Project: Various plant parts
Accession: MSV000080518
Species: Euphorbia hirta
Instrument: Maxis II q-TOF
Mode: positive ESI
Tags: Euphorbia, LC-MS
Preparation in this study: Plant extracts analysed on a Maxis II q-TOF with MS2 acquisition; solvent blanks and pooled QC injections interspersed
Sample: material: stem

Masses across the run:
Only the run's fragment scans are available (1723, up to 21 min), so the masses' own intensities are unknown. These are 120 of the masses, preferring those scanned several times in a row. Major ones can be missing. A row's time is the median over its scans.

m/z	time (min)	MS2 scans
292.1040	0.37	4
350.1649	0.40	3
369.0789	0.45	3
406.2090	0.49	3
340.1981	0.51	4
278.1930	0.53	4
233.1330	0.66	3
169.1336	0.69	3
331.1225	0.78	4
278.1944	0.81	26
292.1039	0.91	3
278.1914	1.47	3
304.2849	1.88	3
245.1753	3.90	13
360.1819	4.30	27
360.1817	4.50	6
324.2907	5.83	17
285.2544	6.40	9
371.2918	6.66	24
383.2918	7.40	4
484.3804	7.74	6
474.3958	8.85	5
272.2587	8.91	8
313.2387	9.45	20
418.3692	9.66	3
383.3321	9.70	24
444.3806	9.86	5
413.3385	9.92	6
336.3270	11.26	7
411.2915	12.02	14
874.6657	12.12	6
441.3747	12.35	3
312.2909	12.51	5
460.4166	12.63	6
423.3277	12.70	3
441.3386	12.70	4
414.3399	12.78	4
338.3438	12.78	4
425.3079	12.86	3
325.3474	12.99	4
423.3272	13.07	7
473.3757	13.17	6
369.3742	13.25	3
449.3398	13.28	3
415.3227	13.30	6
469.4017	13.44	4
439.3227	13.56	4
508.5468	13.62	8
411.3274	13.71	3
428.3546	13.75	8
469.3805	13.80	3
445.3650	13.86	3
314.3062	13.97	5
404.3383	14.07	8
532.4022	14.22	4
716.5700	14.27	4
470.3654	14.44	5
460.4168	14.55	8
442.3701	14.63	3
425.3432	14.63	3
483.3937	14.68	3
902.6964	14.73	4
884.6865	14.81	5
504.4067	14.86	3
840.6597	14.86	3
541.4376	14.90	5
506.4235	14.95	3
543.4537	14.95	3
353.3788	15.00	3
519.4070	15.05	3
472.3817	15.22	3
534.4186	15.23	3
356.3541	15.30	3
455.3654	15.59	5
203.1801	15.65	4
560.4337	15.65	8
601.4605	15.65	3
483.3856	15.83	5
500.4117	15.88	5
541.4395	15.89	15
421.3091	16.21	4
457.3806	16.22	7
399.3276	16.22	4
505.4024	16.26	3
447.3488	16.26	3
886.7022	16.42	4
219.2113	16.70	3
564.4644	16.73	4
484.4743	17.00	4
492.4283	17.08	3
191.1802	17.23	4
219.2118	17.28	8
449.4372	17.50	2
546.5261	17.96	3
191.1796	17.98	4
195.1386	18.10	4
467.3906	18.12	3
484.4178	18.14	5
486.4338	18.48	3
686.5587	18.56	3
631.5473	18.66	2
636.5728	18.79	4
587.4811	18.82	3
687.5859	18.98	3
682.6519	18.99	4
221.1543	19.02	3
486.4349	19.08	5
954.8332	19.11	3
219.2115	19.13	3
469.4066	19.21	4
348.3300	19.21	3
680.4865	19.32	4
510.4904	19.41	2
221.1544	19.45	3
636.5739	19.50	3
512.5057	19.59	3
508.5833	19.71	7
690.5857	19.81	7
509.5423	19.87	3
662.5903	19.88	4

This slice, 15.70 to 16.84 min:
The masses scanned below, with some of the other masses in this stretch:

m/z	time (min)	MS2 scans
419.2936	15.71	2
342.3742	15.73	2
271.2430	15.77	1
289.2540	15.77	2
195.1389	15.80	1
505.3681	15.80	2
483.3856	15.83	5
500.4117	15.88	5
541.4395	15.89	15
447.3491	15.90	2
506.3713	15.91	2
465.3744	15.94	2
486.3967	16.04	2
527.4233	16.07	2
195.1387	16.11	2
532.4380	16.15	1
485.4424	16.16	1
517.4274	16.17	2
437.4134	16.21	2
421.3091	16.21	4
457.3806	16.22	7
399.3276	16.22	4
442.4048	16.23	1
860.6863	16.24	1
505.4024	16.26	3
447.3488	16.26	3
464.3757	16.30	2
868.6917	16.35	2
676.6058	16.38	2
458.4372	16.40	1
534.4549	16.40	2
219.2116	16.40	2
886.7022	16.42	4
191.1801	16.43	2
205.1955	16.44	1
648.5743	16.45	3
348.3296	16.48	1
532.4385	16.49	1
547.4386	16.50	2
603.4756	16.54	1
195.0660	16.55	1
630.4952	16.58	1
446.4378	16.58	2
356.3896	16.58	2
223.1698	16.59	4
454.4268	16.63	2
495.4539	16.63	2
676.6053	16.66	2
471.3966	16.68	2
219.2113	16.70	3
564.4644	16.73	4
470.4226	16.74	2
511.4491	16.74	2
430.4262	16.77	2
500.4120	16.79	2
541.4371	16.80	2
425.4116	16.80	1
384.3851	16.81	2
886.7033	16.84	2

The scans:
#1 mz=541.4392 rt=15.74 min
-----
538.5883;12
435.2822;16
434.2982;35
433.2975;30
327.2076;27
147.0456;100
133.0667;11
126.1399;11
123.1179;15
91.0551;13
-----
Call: The ion is C34H57N2O3+. This ion alone may not settle the call. Some main peaks are unassigned, so the spectrum may be mixed.

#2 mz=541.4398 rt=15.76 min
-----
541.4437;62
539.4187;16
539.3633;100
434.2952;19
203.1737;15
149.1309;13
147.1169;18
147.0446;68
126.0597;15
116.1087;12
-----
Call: Best ion formula, uncertain: C34H57N2O3+. This ion alone may not settle the call.

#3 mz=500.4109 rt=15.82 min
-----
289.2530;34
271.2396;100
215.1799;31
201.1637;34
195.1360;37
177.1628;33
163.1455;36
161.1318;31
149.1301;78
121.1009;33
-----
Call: Likely formula C32H50O3 ([M+NH4]+, ion C32H54NO3+).
Assigned peaks: 161.1318 = C12H17+ | 177.1628 = C13H21+ | 201.1637 = C15H21+ | 215.1799 = C16H23+ | 271.2396 = C20H31+ | 289.2530 = C20H33O+

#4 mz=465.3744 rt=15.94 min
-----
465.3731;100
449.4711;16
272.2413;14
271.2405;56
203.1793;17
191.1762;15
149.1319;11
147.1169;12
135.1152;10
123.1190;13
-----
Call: Comes out with scan 3, and the two masses fit one molecule, C32H50O3, as [M+NH4]+ there and [M+H-H2O]+ here. That would make the ion C32H49O2+.
Assigned peaks: 147.1169 = C11H15+ | 203.1793 = C15H23+ | 271.2405 = C20H31+ | 465.3731 = C32H49O2+ (precursor)

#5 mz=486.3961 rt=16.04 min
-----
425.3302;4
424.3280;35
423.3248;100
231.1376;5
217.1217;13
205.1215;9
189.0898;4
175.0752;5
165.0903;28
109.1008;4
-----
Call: Best ion formula, uncertain: C31H52NO3+. This ion alone may not settle the call.
Assigned peaks: 109.1008 = C8H13+ | 165.0903 = C10H13O2+ | 175.0752 = C11H11O2+ | 205.1215 = C13H17O2+ | 217.1217 = C14H17O2+ | 231.1376 = C15H19O2+ | 423.3248 = C29H43O2+

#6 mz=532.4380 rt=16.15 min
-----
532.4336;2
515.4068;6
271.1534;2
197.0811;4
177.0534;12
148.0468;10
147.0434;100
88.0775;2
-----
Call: Best ion formula, uncertain: C33H58NO4+.
Assigned peaks: 147.0434 = C9H7O2+ | 177.0534 = C10H9O3+ | 197.0811 = C10H13O4+ | 515.4068 = C33H55O4+ | 532.4336 = C33H58NO4+ (precursor)

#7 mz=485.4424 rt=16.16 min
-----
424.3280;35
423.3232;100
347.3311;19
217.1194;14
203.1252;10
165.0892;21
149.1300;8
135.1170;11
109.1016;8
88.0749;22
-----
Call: Low-mass fragments fit 109.1016 C8H13+, 88.0749 C4H10NO+.

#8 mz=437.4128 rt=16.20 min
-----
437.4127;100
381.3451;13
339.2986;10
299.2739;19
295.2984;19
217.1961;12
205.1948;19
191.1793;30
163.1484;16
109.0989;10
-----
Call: Low-mass fragments fit 163.1484 C12H19+. Ranked ion formulas (unconfirmed): C27H53N2O2+ 0.16.

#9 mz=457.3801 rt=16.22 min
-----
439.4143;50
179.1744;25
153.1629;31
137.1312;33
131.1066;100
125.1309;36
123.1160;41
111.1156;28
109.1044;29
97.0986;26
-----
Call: Low-mass fragments fit 153.1629 C11H21+, 137.1312 C10H17+, 131.1066 C7H15O2+, 111.1156 C8H15+.

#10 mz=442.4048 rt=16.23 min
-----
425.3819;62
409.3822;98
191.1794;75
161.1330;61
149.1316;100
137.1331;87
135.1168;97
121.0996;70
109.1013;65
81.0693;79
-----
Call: Best ion formula, uncertain: C30H52NO+. Likely class: Prenol lipids.
Assigned peaks: 81.0693 = C6H9+ | 109.1013 = C8H13+ | 191.1794 = C14H23+

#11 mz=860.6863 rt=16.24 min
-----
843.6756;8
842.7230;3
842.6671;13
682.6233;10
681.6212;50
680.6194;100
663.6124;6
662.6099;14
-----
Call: Tentatively the lipid HexCer 42:1;O5 (C48H93NO11, [M+H]+).
Assigned peaks: 680.6194 = C42H82NO5+ | 842.6671 = C48H92NO10+

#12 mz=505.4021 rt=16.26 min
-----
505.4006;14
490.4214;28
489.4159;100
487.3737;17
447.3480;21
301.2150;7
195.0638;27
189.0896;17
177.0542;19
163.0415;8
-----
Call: The ion is C30H53N2O4+. This ion alone may not settle the call. Some main peaks are unassigned, so the spectrum may be mixed.

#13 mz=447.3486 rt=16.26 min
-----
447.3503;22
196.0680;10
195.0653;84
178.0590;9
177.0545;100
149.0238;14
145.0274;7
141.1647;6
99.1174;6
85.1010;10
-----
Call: Likely formula C28H46O4 ([M+H]+, ion C28H47O4+).
Assigned peaks: 85.1010 = C6H13+ | 99.1174 = C7H15+ | 145.0274 = C9H5O2+ | 177.0545 = C10H9O3+ | 195.0653 = C10H11O4+ | 447.3503 = C28H47O4+ (precursor)
Possible structures for C28H46O4 [M+H]+ (probability): 14% octadecyl (E)-3-(4-hydroxy-3-methoxyphenyl)prop-2-enoate, CCCCCCCCCCCCCCCCCCOC(=O)C=Cc1ccc(O)c(OC)c1 | 8% COc1cc(C=CC(=O)OCCCCCCCCCCCCCCCC(C)C)ccc1O | 78% not listed

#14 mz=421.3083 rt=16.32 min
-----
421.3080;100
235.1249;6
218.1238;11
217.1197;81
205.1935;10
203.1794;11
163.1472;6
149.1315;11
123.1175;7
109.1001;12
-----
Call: Likely formula C27H42O2 ([M+Na]+, ion C27H42NaO2+). This ion alone may not settle the call.
Assigned peaks: 109.1001 = C8H13+ | 163.1472 = C12H19+ | 203.1794 = C15H23+ | 205.1935 = C15H25+ | 217.1197 = C12H18NaO2+

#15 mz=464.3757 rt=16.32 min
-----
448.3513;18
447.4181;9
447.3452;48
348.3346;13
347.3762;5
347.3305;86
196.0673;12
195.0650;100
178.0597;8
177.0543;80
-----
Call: Appears at about the same time as scan 13, and together they fit one molecule, C28H46O4, as [M+H]+ there and [M+NH4]+ here. Tentatively octadecyl (E)-3-(4-hydroxy-3-methoxyphenyl)prop-2-enoate, CCCCCCCCCCCCCCCCCCOC(=O)C=Cc1ccc(O)c(OC)c1 or a related isomer (C28H46O4, [M+NH4]+). Likely class: Cinnamic acids and derivatives.
Assigned peaks: 177.0543 = C10H9O3+ | 195.0650 = C10H11O4+ | 347.3305 = C24H43O+ | 447.3452 = C28H47O4+
Possible structures for C28H46O4 [M+NH4]+ (probability): 23% octadecyl (E)-3-(4-hydroxy-3-methoxyphenyl)prop-2-enoate, CCCCCCCCCCCCCCCCCCOC(=O)C=Cc1ccc(O)c(OC)c1 | 8% COc1cc(C=CC(=O)OCCCCCCCCCCCCCCCC(C)C)ccc1O | 69% not listed

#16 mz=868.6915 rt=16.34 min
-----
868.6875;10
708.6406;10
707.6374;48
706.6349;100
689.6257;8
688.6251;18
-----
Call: Best ion formula, uncertain: C50H94NO10+. This ion alone may not settle the call.
Assigned peaks: 688.6251 = C44H82NO4+ | 706.6349 = C44H84NO5+ | 868.6875 = C50H94NO10+ (precursor)

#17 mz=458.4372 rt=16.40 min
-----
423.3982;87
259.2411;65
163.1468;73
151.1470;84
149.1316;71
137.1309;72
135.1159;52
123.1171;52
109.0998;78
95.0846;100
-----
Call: Likely formula C31H52O ([M+NH4]+, ion C31H56NO+).
Assigned peaks: 95.0846 = C7H11+ | 109.0998 = C8H13+ | 151.1470 = C11H19+ | 163.1468 = C12H19+ | 259.2411 = C19H31+ | 423.3982 = C31H51+

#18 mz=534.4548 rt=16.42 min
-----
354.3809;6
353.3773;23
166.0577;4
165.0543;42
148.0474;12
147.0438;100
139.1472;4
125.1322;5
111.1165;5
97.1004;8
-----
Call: Likely formula C33H56O4 ([M+NH4]+, ion C33H60NO4+).
Assigned peaks: 97.1004 = C7H13+ | 111.1165 = C8H15+ | 125.1322 = C9H17+ | 147.0438 = C9H7O2+ | 165.0543 = C9H9O3+ | 353.3773 = C24H49O+

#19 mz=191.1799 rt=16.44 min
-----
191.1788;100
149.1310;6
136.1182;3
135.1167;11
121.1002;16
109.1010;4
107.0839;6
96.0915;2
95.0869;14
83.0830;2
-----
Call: The ion is C14H23+. This scan alone may not settle the call.
Assigned peaks: 109.1010 = C8H13+ | 191.1788 = C14H23+ (precursor)
Possible structures for C14H24O [M+H-H2O]+ (probability): 8% CC(C)=CC1(O)C2(C)CCC(C2)C1(C)C | 4% 2-methyl-4-(2,6,6-trimethylcyclohexen-1-yl)but-3-en-2-ol, CC1=C(C=CC(C)(C)O)C(C)(C)CCC1 | 3% 1,2,3,3,5,6-hexamethylbicyclo[2.2.2]oct-5-en-2-ol, CC1=C(C)C2(C)CCC1C(C)(C)C2(C)O | 85% not listed

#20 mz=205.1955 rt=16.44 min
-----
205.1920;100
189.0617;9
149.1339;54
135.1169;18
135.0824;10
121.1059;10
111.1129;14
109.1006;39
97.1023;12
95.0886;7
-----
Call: Low-mass fragments fit 109.1006 C8H13+.

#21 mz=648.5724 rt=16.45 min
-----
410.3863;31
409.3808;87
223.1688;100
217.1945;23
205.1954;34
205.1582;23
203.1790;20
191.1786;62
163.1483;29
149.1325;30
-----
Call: Best ion formula, uncertain: C44H74NO2+.
Assigned peaks: 163.1483 = C12H19+ | 191.1786 = C14H23+ | 203.1790 = C15H23+ | 205.1582 = C14H21O+ | 205.1954 = C15H25+ | 217.1945 = C16H25+ | 223.1688 = C14H23O2+ | 409.3808 = C30H49+

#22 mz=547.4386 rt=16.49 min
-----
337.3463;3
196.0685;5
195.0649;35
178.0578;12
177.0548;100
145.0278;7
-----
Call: Likely formula C34H58O5 ([M+H]+, ion C34H59O5+). Likely class: Cinnamic acids and derivatives.
Assigned peaks: 145.0278 = C9H5O2+ | 177.0548 = C10H9O3+ | 195.0649 = C10H11O4+
Possible structures for C34H58O5 [M+H]+ (probability): 24% COc1cc(C=CC(=O)OCCCCCCCCCCCCCCCCCCCCCCCCO)ccc1O | 76% not listed

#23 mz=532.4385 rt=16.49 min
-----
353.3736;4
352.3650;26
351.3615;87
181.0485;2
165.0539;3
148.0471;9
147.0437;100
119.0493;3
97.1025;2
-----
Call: Likely formula C33H54O4 ([M+NH4]+, ion C33H58NO4+). Likely class: Cinnamic acids and derivatives.
Assigned peaks: 147.0437 = C9H7O2+ | 351.3615 = C24H47O+

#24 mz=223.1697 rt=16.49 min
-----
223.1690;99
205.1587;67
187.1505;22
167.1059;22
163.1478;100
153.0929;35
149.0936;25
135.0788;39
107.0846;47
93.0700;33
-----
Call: Best ion formula, uncertain: C14H23O2+. This spectrum alone may not be enough to confirm it.
Assigned peaks: 93.0700 = C7H9+ | 107.0846 = C8H11+ | 163.1478 = C12H19+ | 167.1059 = C10H15O2+ | 205.1587 = C14H21O+ | 223.1690 = C14H23O2+ (precursor)

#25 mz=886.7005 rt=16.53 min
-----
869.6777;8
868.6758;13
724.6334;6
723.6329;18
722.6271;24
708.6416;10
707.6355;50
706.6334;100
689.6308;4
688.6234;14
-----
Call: Probably HexCer 44:2;O5, C50H95NO11, as [M+H]+.
Assigned peaks: 688.6234 = C44H82NO4+ | 706.6334 = C44H84NO5+ | 722.6271 = C44H84NO6+

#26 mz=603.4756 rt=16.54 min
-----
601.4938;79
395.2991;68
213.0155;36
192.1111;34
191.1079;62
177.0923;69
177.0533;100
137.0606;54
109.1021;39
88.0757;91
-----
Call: Low-mass fragments fit 88.0757 C4H10NO+.

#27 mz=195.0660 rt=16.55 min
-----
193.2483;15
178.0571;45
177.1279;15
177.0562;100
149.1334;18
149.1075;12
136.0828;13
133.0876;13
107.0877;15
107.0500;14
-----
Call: Likely formula C10H10O4 ([M+H]+, ion C10H11O4+). Some main peaks are unassigned, so the spectrum may be mixed.

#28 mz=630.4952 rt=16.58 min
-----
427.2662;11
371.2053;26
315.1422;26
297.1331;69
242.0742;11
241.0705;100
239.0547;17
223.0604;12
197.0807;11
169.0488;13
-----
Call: Likely formula C35H64O8 ([M+NH4]+, ion C35H68NO8+).
Assigned peaks: 169.0488 = C8H9O4+ | 197.0807 = C10H13O4+ | 223.0604 = C11H11O5+ | 239.0547 = C11H11O6+ | 241.0705 = C11H13O6+ | 297.1331 = C15H21O6+ | 315.1422 = C15H23O7+

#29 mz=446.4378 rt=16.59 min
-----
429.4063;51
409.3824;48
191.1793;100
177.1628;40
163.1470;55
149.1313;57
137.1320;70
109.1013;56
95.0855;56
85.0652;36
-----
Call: Likely formula C30H52O ([M+NH4]+, ion C30H56NO+).
Assigned peaks: 85.0652 = C5H9O+ | 95.0855 = C7H11+ | 109.1013 = C8H13+ | 137.1320 = C10H17+ | 163.1470 = C12H19+ | 177.1628 = C13H21+ | 191.1793 = C14H23+ | 429.4063 = C30H53O+

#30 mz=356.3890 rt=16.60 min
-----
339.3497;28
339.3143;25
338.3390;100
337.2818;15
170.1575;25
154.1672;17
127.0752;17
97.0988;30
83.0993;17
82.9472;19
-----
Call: Low-mass fragments fit 127.0752 C7H11O2+.

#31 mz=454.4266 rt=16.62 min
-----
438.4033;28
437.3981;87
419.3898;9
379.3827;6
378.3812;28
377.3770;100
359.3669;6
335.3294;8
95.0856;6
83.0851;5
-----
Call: The ion is C28H56NO3+.
Assigned peaks: 83.0851 = C6H11+ | 95.0856 = C7H11+ | 335.3294 = C23H43O+ | 359.3669 = C26H47+ | 377.3770 = C26H49O+ | 437.3981 = C28H53O3+

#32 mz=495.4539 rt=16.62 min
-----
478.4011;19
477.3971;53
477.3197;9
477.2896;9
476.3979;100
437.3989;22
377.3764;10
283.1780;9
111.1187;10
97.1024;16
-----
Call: Best ion formula, uncertain: C30H59N2O3+. This ion alone may not settle the call. Some main peaks are unassigned, so the spectrum may be mixed.

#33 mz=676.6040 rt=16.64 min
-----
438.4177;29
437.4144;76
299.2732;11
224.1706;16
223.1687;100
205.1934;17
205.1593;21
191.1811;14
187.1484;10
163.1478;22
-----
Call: Likely formula C46H74O2 ([M+NH4]+, ion C46H78NO2+).
Assigned peaks: 163.1478 = C12H19+ | 187.1484 = C14H19+ | 205.1934 = C15H25+ | 223.1687 = C14H23O2+ | 299.2732 = C22H35+ | 437.4144 = C32H53+

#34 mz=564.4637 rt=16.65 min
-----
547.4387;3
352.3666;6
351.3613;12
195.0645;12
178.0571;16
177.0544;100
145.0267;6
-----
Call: Likely formula C34H58O5 ([M+NH4]+, ion C34H62NO5+). Likely class: Cinnamic acids and derivatives.
Assigned peaks: 177.0544 = C10H9O3+ | 195.0645 = C10H11O4+ | 351.3613 = C24H47O+

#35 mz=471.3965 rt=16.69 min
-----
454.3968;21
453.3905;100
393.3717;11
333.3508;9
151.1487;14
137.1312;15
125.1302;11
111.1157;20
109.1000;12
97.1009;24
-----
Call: Low-mass fragments fit 137.1312 C10H17+, 111.1157 C8H15+, 109.1000 C8H13+, 97.1009 C7H13+.

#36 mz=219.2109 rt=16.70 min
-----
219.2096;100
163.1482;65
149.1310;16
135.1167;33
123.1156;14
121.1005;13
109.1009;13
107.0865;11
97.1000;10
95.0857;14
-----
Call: The ion is C16H27+.
Assigned peaks: 95.0857 = C7H11+ | 97.1000 = C7H13+ | 109.1009 = C8H13+ | 163.1482 = C12H19+ | 219.2096 = C16H27+ (precursor)

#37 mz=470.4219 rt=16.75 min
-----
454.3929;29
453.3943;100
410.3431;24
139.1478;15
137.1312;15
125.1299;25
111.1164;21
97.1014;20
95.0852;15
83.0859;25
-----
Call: Likely formula C28H52O4 ([M+NH4]+, ion C28H56NO4+).
Assigned peaks: 83.0859 = C6H11+ | 95.0852 = C7H11+ | 97.1014 = C7H13+ | 111.1164 = C8H15+ | 137.1312 = C10H17+ | 139.1478 = C10H19+ | 453.3943 = C28H53O4+
Possible structures for C28H52O4 [M+NH4]+ (probability): 29% [(Z)-24-acetyloxytetracos-15-enyl] acetate, CC(=O)OCCCCCCCCC=CCCCCCCCCCCCCCCOC(C)=O | 3% 1,16-dioxacyclotriacontane-2,17-dione, O=C1CCCCCCCCCCCCCOC(=O)CCCCCCCCCCCCCO1 | 68% not listed

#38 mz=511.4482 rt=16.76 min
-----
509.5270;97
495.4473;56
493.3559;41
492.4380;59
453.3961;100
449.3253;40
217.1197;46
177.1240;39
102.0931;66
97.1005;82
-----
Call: Best ion formula, uncertain: C30H59N2O4+. This scan alone may not settle the call.

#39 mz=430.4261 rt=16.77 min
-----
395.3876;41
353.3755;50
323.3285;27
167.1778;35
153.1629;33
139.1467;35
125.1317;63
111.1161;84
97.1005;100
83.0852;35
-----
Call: Likely formula C26H52O3 ([M+NH4]+, ion C26H56NO3+).
Assigned peaks: 83.0852 = C6H11+ | 97.1005 = C7H13+ | 111.1161 = C8H15+ | 125.1317 = C9H17+ | 139.1467 = C10H19+ | 153.1629 = C11H21+ | 167.1778 = C12H23+ | 353.3755 = C24H49O+ | 395.3876 = C26H51O2+

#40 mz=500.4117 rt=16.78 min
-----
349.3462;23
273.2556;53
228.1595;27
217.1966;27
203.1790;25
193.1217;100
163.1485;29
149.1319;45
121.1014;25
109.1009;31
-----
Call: The ion is C32H54NO3+. Likely class: Prenol lipids.
Assigned peaks: 109.1009 = C8H13+ | 163.1485 = C12H19+ | 193.1217 = C12H17O2+ | 203.1790 = C15H23+ | 228.1595 = C12H22NO3+ | 273.2556 = C20H33+ | 349.3462 = C24H45O+

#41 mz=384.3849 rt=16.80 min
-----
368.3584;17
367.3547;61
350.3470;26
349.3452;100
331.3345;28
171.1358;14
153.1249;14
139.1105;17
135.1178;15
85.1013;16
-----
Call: Likely formula C24H46O2 ([M+NH4]+, ion C24H50NO2+).
Assigned peaks: 85.1013 = C6H13+ | 139.1105 = C9H15O+ | 331.3345 = C24H43+ | 349.3452 = C24H45O+ | 367.3547 = C24H47O2+

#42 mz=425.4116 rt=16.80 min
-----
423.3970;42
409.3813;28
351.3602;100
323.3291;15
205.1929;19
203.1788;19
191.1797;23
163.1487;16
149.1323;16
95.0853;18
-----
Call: Low-mass fragments fit 95.0853 C7H11+.

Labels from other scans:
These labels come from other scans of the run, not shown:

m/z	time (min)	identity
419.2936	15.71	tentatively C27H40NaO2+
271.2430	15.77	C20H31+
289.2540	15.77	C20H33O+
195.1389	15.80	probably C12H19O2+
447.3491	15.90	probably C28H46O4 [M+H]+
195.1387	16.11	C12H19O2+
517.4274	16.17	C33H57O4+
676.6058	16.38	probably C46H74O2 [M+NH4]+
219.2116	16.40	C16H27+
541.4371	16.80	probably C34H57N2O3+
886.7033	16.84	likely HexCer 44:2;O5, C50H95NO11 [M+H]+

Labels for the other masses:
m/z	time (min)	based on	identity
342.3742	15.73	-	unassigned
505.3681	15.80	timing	probably [M+Na]+ of the molecule that gives 500.4117 (C32H50O3)
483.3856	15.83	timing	probably [M+H]+ of the molecule that gives 500.4117 (C32H50O3)
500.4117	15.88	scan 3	probably C32H50O3 [M+NH4]+
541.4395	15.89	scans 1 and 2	probably C34H57N2O3+ (the spectrum may be mixed)
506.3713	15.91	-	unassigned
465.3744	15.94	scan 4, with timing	probably [M+H-H2O]+ of the molecule that gives 500.4117 (C32H50O3)
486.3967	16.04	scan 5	tentatively C31H52NO3+
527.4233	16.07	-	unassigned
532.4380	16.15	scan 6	tentatively C33H58NO4+
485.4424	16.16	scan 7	unassigned
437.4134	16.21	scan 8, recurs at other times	unassigned (perhaps background, or a peak's tail)
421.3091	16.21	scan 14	probably C27H42O2 [M+Na]+
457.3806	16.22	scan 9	unassigned
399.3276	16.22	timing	probably [M+H]+ of the molecule that gives 421.3091 (C27H42O2)
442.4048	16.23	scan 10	tentatively C30H52NO+
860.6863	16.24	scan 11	tentatively HexCer 42:1;O5, C48H93NO11 [M+H]+
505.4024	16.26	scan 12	probably C30H53N2O4+ (the spectrum may be mixed)
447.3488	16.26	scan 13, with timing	probably [M+H]+ of the molecule that gives 464.3757 (C28H46O4)
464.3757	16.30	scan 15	tentatively octadecyl (E)-3-(4-hydroxy-3-methoxyphenyl)prop-2-enoate or an isomer, C28H46O4 [M+NH4]+
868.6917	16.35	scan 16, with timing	probably [M+H-H2O]+ of the molecule that gives 886.7022 (likely HexCer 44:2;O5)
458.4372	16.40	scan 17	probably C31H52O [M+NH4]+
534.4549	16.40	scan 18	probably C33H56O4 [M+NH4]+
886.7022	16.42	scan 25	likely HexCer 44:2;O5, C50H95NO11 [M+H]+
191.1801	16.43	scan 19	probably C14H23+
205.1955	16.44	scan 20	unassigned
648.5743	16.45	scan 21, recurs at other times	tentatively C44H74NO2+ (perhaps background, or a peak's tail)
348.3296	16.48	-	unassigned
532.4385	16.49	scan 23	probably C33H54O4 [M+NH4]+
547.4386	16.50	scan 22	probably C34H58O5 [M+H]+
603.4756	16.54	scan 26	unassigned
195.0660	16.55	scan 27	probably C10H10O4 [M+H]+ (the spectrum may be mixed)
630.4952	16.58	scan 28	probably C35H64O8 [M+NH4]+
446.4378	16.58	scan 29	probably C30H52O [M+NH4]+
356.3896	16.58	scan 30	unassigned
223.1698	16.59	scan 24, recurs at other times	tentatively C14H23O2+ (perhaps background, or a peak's tail)
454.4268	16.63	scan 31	C28H56NO3+
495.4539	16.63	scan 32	tentatively C30H59N2O3+ (the spectrum may be mixed)
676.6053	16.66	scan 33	probably C46H74O2 [M+NH4]+
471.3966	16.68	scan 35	unassigned
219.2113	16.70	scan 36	C16H27+
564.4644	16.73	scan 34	probably C34H58O5 [M+NH4]+
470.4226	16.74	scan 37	probably C28H52O4 [M+NH4]+
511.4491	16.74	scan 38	tentatively C30H59N2O4+
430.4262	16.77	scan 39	probably C26H52O3 [M+NH4]+
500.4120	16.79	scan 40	C32H54NO3+
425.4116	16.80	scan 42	unassigned
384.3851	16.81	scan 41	probably C24H46O2 [M+NH4]+

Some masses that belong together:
- At 15.88 min, 4 masses probably come from one molecule, C32H50O3: 500.4117 [M+NH4]+, 483.3856 [M+H]+, 505.3681 [M+Na]+ and 465.3744 [M+H-H2O]+.
- At 16.21 min, 2 masses probably come from one molecule, C27H42O2: 421.3091 [M+Na]+ and 399.3276 [M+H]+.
- At 16.30 min, 2 masses probably come from one molecule, tentatively octadecyl (E)-3-(4-hydroxy-3-methoxyphenyl)prop-2-enoate or an isomer (C28H46O4): 464.3757 [M+NH4]+ and 447.3488 [M+H]+.
- At 16.42 min, 2 masses probably come from one molecule, likely HexCer 44:2;O5 (C50H95NO11): 886.7022 [M+H]+ and 868.6917 [M+H-H2O]+.